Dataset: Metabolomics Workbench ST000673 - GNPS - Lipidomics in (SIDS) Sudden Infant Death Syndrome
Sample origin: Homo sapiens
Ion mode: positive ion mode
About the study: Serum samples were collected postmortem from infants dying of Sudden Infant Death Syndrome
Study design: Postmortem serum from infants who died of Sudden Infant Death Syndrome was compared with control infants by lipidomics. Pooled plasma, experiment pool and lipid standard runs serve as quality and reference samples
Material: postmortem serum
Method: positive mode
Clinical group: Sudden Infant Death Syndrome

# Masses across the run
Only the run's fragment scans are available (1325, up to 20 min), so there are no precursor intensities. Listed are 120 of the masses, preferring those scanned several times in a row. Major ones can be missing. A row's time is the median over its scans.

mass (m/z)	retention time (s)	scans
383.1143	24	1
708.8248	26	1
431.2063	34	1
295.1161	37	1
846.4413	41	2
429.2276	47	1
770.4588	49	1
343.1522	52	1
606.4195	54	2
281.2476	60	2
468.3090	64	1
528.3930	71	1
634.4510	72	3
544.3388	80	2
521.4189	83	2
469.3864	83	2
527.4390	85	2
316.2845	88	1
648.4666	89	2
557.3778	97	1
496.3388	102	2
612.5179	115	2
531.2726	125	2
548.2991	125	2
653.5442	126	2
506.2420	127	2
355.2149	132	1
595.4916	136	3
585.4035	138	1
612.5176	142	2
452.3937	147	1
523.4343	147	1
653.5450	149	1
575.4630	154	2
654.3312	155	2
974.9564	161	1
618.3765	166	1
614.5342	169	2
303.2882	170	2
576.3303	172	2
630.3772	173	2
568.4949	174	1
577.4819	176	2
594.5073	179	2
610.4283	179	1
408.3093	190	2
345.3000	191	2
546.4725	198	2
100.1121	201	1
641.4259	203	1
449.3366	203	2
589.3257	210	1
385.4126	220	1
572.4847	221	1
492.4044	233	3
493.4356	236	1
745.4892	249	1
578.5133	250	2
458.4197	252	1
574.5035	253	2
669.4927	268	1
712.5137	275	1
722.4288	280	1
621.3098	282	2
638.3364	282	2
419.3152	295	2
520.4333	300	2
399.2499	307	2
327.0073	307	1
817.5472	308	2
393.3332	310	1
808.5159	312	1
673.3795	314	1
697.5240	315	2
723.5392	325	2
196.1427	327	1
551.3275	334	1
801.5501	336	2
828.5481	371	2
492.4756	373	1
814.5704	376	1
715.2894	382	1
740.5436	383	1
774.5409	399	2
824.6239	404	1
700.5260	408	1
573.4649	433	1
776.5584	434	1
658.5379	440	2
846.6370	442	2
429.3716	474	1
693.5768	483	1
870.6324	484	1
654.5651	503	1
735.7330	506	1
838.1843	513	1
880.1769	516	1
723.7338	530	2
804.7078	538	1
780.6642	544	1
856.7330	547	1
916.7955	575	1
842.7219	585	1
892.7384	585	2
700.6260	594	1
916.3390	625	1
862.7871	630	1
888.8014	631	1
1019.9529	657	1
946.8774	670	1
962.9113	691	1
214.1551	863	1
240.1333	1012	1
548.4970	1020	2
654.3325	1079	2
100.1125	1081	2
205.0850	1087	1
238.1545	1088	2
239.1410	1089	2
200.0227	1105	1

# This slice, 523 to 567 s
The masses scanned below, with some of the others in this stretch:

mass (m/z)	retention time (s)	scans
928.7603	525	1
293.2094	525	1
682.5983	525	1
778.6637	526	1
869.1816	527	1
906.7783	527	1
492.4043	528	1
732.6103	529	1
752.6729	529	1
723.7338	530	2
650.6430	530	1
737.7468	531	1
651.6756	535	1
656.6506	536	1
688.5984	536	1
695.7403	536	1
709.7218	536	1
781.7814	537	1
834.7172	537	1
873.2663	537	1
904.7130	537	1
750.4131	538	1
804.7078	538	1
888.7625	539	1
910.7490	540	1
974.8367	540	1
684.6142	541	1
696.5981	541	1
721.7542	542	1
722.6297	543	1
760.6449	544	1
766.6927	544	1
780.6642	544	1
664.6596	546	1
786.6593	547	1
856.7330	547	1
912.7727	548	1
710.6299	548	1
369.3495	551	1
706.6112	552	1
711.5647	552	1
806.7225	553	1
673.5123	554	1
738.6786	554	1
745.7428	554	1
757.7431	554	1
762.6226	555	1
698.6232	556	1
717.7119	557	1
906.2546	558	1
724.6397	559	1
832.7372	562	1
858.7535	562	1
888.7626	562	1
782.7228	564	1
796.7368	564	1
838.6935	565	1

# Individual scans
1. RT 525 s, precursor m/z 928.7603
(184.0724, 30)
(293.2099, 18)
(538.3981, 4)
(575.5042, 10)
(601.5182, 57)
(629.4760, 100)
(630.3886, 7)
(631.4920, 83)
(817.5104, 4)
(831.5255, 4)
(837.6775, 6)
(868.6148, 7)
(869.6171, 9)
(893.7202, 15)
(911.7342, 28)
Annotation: C57H102NO8+; most likely C57H98O8 as [M+NH4]+. No structure assigned. Estimated probability 0.91.
Peaks:
m/z 293.2099 C18H29O3+
m/z 575.5042 C37H67O4+
m/z 601.5182 C39H69O4+
m/z 629.4760 C39H65O6+
m/z 631.4920 C39H67O6+
m/z 893.7202 C57H97O7+ (H2O + NH3 lost)
m/z 911.7342 C57H99O8+ (NH3 lost)

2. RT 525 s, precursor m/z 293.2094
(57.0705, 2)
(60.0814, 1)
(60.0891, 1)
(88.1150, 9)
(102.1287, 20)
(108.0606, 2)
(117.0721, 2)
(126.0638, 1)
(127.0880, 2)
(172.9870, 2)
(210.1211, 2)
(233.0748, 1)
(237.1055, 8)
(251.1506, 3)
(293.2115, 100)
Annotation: Low-mass fragments fit 102.1287 C6H16N+, 57.0705 C4H9+. No confident formula. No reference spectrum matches.

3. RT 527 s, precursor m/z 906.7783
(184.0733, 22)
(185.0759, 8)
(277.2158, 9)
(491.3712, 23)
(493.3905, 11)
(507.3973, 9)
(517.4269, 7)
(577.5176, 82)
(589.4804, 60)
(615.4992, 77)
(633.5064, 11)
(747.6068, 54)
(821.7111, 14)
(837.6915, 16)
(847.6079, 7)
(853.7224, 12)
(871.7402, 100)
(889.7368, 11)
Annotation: Best ion formula, uncertain: C55H104NO8+.
Peaks:
m/z 277.2158 C18H29O2+
m/z 491.3712 C30H51O5+
m/z 493.3905 C30H53O5+
m/z 517.4269 C33H57O4+
m/z 577.5176 C37H69O4+
m/z 589.4804 C37H65O5+
m/z 633.5064 C39H69O6+
m/z 821.7111 C50H95NO7+•
m/z 853.7224 C55H97O6+ (2 H2O + NH3 lost)
m/z 871.7402 C55H99O7+ (H2O + NH3 lost)

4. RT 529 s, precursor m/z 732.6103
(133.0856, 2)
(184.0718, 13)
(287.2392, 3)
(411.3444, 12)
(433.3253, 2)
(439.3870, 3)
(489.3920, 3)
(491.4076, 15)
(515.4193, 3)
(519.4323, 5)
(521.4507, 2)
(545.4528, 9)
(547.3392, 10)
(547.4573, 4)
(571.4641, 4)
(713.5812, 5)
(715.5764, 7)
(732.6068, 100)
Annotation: Precursor ion composition C45H82NO6+; no structure assigned.
Peaks:
m/z 287.2392 C20H31O+
m/z 411.3444 C25H47O4+
m/z 489.3920 C31H53O4+
m/z 491.4076 C31H55O4+
m/z 519.4323 C32H57NO4+•
m/z 545.4528 C35H61O4+ (C10H21NO2 lost)
m/z 547.4573 C34H61NO4+•
m/z 571.4641 C36H61NO4+•
m/z 732.6068 C45H82NO6+ (precursor)

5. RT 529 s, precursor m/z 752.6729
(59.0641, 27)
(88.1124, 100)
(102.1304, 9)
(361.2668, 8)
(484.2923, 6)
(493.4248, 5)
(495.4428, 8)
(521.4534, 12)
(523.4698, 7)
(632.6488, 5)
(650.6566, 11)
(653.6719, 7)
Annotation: Best ion formula, uncertain: C46H90NO6+. Estimated probability 0.85.
Peaks:
m/z 493.4248 C31H57O4+
m/z 495.4428 C31H59O4+
m/z 521.4534 C33H61O4+
m/z 523.4698 C33H63O4+

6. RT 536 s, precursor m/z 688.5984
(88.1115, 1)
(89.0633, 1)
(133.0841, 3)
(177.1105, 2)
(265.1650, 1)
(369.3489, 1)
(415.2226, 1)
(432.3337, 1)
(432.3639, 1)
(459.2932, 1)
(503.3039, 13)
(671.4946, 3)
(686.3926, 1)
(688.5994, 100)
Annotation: Best ion formula, uncertain: C42H83KNO3+. Another ion of the same compound would help confirm this.

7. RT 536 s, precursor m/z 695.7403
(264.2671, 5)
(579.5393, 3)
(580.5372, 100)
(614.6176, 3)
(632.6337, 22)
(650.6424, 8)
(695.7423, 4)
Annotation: Likely inorganic or metal-containing ion. Estimated probability 0.80.

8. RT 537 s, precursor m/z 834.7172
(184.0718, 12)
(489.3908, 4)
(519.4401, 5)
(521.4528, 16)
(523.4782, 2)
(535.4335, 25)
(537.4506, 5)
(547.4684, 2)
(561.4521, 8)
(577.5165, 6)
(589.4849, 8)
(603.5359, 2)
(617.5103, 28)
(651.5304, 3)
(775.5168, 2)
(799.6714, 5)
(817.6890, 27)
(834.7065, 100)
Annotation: Precursor loses NH3 to 817.6890. No confident formula. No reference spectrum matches. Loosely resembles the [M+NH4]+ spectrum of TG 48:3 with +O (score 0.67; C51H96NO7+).

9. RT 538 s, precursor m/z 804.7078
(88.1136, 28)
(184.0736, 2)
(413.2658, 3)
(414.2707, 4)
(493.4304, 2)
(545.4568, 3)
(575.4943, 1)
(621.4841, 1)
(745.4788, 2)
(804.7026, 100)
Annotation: Composition C50H94NO6+; not identified further.

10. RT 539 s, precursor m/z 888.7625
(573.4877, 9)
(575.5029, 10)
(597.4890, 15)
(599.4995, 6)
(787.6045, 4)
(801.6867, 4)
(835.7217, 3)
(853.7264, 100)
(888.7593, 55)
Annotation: C55H102NO7+; most likely C55H98O7 as [M+NH4]+. No structure assigned. Estimated probability 0.97. Likely class: Glycerolipids.
Peaks:
m/z 573.4877 C37H65O4+
m/z 575.5029 C37H67O4+
m/z 599.4995 C39H67O4+
m/z 853.7264 C55H97O6+ (H2O + NH3 lost)
m/z 888.7593 C55H102NO7+ (precursor)

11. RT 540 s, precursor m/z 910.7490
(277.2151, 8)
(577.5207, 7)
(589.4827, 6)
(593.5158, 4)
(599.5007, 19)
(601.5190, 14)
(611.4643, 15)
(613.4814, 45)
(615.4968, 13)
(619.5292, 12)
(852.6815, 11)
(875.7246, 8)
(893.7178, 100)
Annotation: C57H100NO7+; most likely C57H96O7 as [M+NH4]+. No structure assigned. Estimated probability 0.87.
Peaks:
m/z 277.2151 C18H29O2+
m/z 577.5207 C37H69O4+
m/z 589.4827 C37H65O5+
m/z 593.5158 C37H69O5+
m/z 599.5007 C39H67O4+
m/z 601.5190 C39H69O4+
m/z 611.4643 C39H63O5+
m/z 613.4814 C39H65O5+
m/z 615.4968 C39H67O5+
m/z 619.5292 C39H71O5+
m/z 852.6815 C54H92O7+•
m/z 893.7178 C57H97O7+ (NH3 lost)

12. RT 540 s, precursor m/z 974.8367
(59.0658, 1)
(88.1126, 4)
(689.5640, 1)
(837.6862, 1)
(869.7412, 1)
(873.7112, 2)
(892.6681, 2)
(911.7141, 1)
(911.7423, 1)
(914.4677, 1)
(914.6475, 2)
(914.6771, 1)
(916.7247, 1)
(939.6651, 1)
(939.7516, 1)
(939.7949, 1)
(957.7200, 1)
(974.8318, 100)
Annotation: Best ion formula, uncertain: C60H112NO8+.

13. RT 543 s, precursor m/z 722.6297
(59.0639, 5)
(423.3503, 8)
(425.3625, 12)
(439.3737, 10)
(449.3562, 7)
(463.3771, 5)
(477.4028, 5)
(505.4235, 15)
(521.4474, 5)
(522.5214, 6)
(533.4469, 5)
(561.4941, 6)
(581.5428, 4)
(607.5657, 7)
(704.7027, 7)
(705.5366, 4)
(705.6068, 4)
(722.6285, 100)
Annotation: Composition C44H84NO6+; not identified further. Estimated probability 0.92.
Peaks:
m/z 425.3625 C26H49O4+
m/z 463.3771 C29H51O4+
m/z 505.4235 C32H57O4+
m/z 521.4474 C32H59NO4+•
m/z 522.5214 C34H68NO2+
m/z 533.4469 C33H59NO4+•
m/z 607.5657 C39H75O4+ (C5H9NO2 lost)
m/z 705.6068 C44H81O6+ (NH3 lost)
m/z 722.6285 C44H84NO6+ (precursor)

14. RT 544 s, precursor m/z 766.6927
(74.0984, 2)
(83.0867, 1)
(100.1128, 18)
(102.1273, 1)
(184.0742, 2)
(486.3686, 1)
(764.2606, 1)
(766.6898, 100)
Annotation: Low-mass fragments fit 100.1128 C6H14N+, 83.0867 C6H11+. No confident formula. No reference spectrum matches.

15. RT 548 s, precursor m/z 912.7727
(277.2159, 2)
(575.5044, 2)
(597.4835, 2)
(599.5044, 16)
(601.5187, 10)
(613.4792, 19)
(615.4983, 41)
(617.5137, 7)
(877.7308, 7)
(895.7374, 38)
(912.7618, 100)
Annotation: Best ion formula, uncertain: C57H102NO7+.
Peaks:
m/z 575.5044 C37H67O4+
m/z 599.5044 C39H67O4+
m/z 601.5187 C39H69O4+
m/z 613.4792 C39H65O5+
m/z 615.4983 C39H67O5+
m/z 617.5137 C39H69O5+
m/z 877.7308 C57H97O6+ (H2O + NH3 lost)
m/z 895.7374 C57H99O7+ (NH3 lost)
m/z 912.7618 C57H102NO7+ (precursor)

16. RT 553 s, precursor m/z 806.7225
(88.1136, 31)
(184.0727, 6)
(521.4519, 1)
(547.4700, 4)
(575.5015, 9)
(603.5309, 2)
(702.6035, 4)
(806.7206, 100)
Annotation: Composition C50H96NO6+; not identified further.

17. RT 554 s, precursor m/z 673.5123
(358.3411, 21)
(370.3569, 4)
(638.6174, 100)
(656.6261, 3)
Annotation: Likely inorganic or metal-containing ion. Estimated probability 0.80.

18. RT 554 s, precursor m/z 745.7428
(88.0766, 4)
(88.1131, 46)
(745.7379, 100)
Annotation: Low-mass fragments fit 88.1131 C5H14N+, 88.0766 C4H10NO+. No confident formula. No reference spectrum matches.

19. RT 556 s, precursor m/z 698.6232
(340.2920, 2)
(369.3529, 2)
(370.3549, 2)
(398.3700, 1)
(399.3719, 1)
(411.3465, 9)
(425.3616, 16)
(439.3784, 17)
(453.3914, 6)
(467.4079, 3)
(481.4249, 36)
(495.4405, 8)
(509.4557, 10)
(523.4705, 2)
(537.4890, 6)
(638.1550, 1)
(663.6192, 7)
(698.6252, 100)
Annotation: C42H84NO6+; most likely C42H80O6 as [M+NH4]+. No structure assigned. Estimated probability 0.97. Likely class: Glycerolipids.
Peaks:
m/z 369.3529 C27H45+
m/z 411.3465 C25H47O4+
m/z 425.3616 C26H49O4+
m/z 439.3784 C27H51O4+
m/z 453.3914 C28H53O4+
m/z 467.4079 C29H55O4+
m/z 481.4249 C30H57O4+
m/z 495.4405 C31H59O4+
m/z 509.4557 C32H61O4+ (C10H23NO2 lost)
m/z 523.4705 C33H63O4+ (C9H21NO2 lost)
m/z 537.4890 C34H65O4+ (C8H19NO2 lost)
m/z 698.6252 C42H84NO6+ (precursor)

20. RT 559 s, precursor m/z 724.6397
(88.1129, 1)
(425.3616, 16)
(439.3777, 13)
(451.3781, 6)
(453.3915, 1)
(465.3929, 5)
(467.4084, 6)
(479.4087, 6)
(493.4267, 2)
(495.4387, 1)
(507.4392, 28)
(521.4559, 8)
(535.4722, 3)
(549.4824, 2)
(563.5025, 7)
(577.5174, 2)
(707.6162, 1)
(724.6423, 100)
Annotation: Level 3: TG 41:1 | C44H82O6 | [M+NH4]+.
Peaks:
m/z 88.1129 C5H14N+
m/z 425.3616 C26H49O4+
m/z 439.3777 C27H51O4+
m/z 451.3781 C28H51O4+
m/z 465.3929 C29H53O4+
m/z 467.4084 C29H55O4+
m/z 479.4087 C30H55O4+
m/z 493.4267 C31H57O4+
m/z 495.4387 C31H59O4+
m/z 507.4392 C32H59O4+
m/z 521.4559 C33H61O4+
m/z 535.4722 C34H63O4+ (C10H23NO2 lost)
m/z 563.5025 C36H67O4+ (C8H19NO2 lost)
m/z 577.5174 C37H69O4+ (C7H17NO2 lost)
m/z 707.6162 C44H83O6+ (NH3 lost)
m/z 724.6423 C44H86NO6+ (precursor)

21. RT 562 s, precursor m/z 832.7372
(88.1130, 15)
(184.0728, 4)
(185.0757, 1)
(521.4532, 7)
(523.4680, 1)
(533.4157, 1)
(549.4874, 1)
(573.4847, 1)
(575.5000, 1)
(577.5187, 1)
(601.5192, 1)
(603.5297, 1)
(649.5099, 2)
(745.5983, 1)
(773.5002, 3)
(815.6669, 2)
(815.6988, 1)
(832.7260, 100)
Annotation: Composition C52H98NO6+; not identified further. Estimated probability 0.94.
Peaks:
m/z 521.4532 C33H61O4+
m/z 549.4874 C35H65O4+
m/z 573.4847 C37H65O4+
m/z 575.5000 C37H67O4+
m/z 601.5192 C39H69O4+

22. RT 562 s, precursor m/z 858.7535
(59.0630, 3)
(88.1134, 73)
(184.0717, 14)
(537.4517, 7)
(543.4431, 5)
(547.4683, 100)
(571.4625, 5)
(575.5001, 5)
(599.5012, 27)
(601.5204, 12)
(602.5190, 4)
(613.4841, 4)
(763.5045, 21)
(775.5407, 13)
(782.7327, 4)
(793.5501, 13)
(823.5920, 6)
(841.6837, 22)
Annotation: Composition C54H100NO6+; not identified further. Estimated probability 0.99.
Peaks:
m/z 537.4517 C33H61O5+
m/z 543.4431 C35H59O4+
m/z 547.4683 C35H63O4+
m/z 575.5001 C37H67O4+
m/z 599.5012 C39H67O4+
m/z 601.5204 C39H69O4+

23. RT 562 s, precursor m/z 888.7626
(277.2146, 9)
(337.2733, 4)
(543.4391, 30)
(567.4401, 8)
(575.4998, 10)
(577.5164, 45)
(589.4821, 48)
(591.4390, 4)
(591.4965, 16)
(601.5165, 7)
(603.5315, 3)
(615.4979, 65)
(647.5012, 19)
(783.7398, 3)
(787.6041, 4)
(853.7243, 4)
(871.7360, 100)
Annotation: Best ion formula, uncertain: C55H102NO7+.
Peaks:
m/z 277.2146 C18H29O2+
m/z 543.4391 C35H59O4+
m/z 575.4998 C37H67O4+
m/z 577.5164 C37H69O4+
m/z 589.4821 C37H65O5+
m/z 591.4965 C37H67O5+
m/z 601.5165 C39H69O4+
m/z 615.4979 C39H67O5+
m/z 871.7360 C55H99O7+ (NH3 lost)

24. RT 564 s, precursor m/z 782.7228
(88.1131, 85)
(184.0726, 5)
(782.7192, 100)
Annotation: Composition C48H96NO6+; not identified further. Estimated probability 0.96.

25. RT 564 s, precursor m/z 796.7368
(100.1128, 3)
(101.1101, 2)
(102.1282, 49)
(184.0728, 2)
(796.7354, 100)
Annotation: Low-mass fragments fit 102.1282 C6H16N+, 100.1128 C6H14N+. No confident formula. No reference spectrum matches.

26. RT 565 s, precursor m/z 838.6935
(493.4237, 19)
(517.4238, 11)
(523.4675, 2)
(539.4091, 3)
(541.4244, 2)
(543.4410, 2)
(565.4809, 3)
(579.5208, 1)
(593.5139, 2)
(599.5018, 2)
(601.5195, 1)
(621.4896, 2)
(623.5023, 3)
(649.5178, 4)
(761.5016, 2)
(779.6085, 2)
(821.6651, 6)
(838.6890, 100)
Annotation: [M+NH4]+ of TG 50:7, C53H88O6 (rule-based lipid annotation).
Peaks:
m/z 493.4237 C31H57O4+
m/z 517.4238 C33H57O4+
m/z 539.4091 C35H55O4+
m/z 541.4244 C35H57O4+
m/z 543.4410 C35H59O4+
m/z 565.4809 C35H65O5+
m/z 593.5139 C37H69O5+
m/z 599.5018 C39H67O4+
m/z 601.5195 C39H69O4+
m/z 621.4896 C41H65O4+
m/z 623.5023 C41H67O4+
m/z 649.5178 C43H69O4+ (C10H23NO2 lost)
m/z 821.6651 C53H89O6+ (NH3 lost)
m/z 838.6890 C53H92NO6+ (precursor)

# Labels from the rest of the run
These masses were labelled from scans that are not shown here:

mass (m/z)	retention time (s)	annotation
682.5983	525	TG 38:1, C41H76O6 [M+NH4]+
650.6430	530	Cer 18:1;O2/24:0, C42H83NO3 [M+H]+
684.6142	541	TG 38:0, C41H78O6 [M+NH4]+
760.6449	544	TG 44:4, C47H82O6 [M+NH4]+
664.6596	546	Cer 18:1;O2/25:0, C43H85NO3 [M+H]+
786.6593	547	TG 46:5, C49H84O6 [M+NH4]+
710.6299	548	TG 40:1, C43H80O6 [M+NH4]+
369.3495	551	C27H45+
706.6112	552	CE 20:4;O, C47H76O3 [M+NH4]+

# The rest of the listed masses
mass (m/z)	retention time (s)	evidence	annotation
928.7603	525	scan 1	probably C57H98O8 [M+NH4]+
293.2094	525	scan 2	unlabelled
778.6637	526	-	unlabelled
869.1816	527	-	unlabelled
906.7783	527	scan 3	tentatively C55H104NO8+
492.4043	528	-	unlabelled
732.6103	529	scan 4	C45H82NO6+
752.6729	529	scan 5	tentatively C46H90NO6+
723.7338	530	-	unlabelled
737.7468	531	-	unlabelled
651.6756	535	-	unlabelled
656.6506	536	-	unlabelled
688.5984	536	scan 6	tentatively C42H83KNO3+
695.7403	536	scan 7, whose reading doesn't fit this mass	unlabelled
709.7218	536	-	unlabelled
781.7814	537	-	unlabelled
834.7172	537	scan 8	unlabelled
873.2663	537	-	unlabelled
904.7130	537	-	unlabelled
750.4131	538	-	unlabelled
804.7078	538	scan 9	probably C50H94NO6+
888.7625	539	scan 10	probably C55H98O7 [M+NH4]+
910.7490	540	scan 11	probably C57H96O7 [M+NH4]+
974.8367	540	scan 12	tentatively C60H112NO8+
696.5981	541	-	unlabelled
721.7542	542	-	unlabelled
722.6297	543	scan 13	C44H84NO6+
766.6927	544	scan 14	unlabelled
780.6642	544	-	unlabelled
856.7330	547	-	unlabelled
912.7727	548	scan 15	tentatively C57H102NO7+
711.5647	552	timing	probably [M+Na]+ of the molecule that gives 706.6112 (CE 20:4;O)
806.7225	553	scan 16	probably C50H96NO6+
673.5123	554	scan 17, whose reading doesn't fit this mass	unlabelled
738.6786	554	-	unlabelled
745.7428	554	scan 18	unlabelled
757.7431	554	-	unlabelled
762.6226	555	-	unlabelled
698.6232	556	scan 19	probably C42H80O6 [M+NH4]+
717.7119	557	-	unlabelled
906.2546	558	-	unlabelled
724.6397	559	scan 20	TG 41:1, C44H82O6 [M+NH4]+
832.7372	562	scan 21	C52H98NO6+
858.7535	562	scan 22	C54H100NO6+
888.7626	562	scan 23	tentatively C55H102NO7+
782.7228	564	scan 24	C48H96NO6+
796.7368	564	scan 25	unlabelled
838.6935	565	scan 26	TG 50:7, C53H88O6 [M+NH4]+

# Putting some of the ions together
- At 552 s, 2 masses probably come from one molecule, CE 20:4;O (C47H76O3): 706.6112 [M+NH4]+ and 711.5647 [M+Na]+.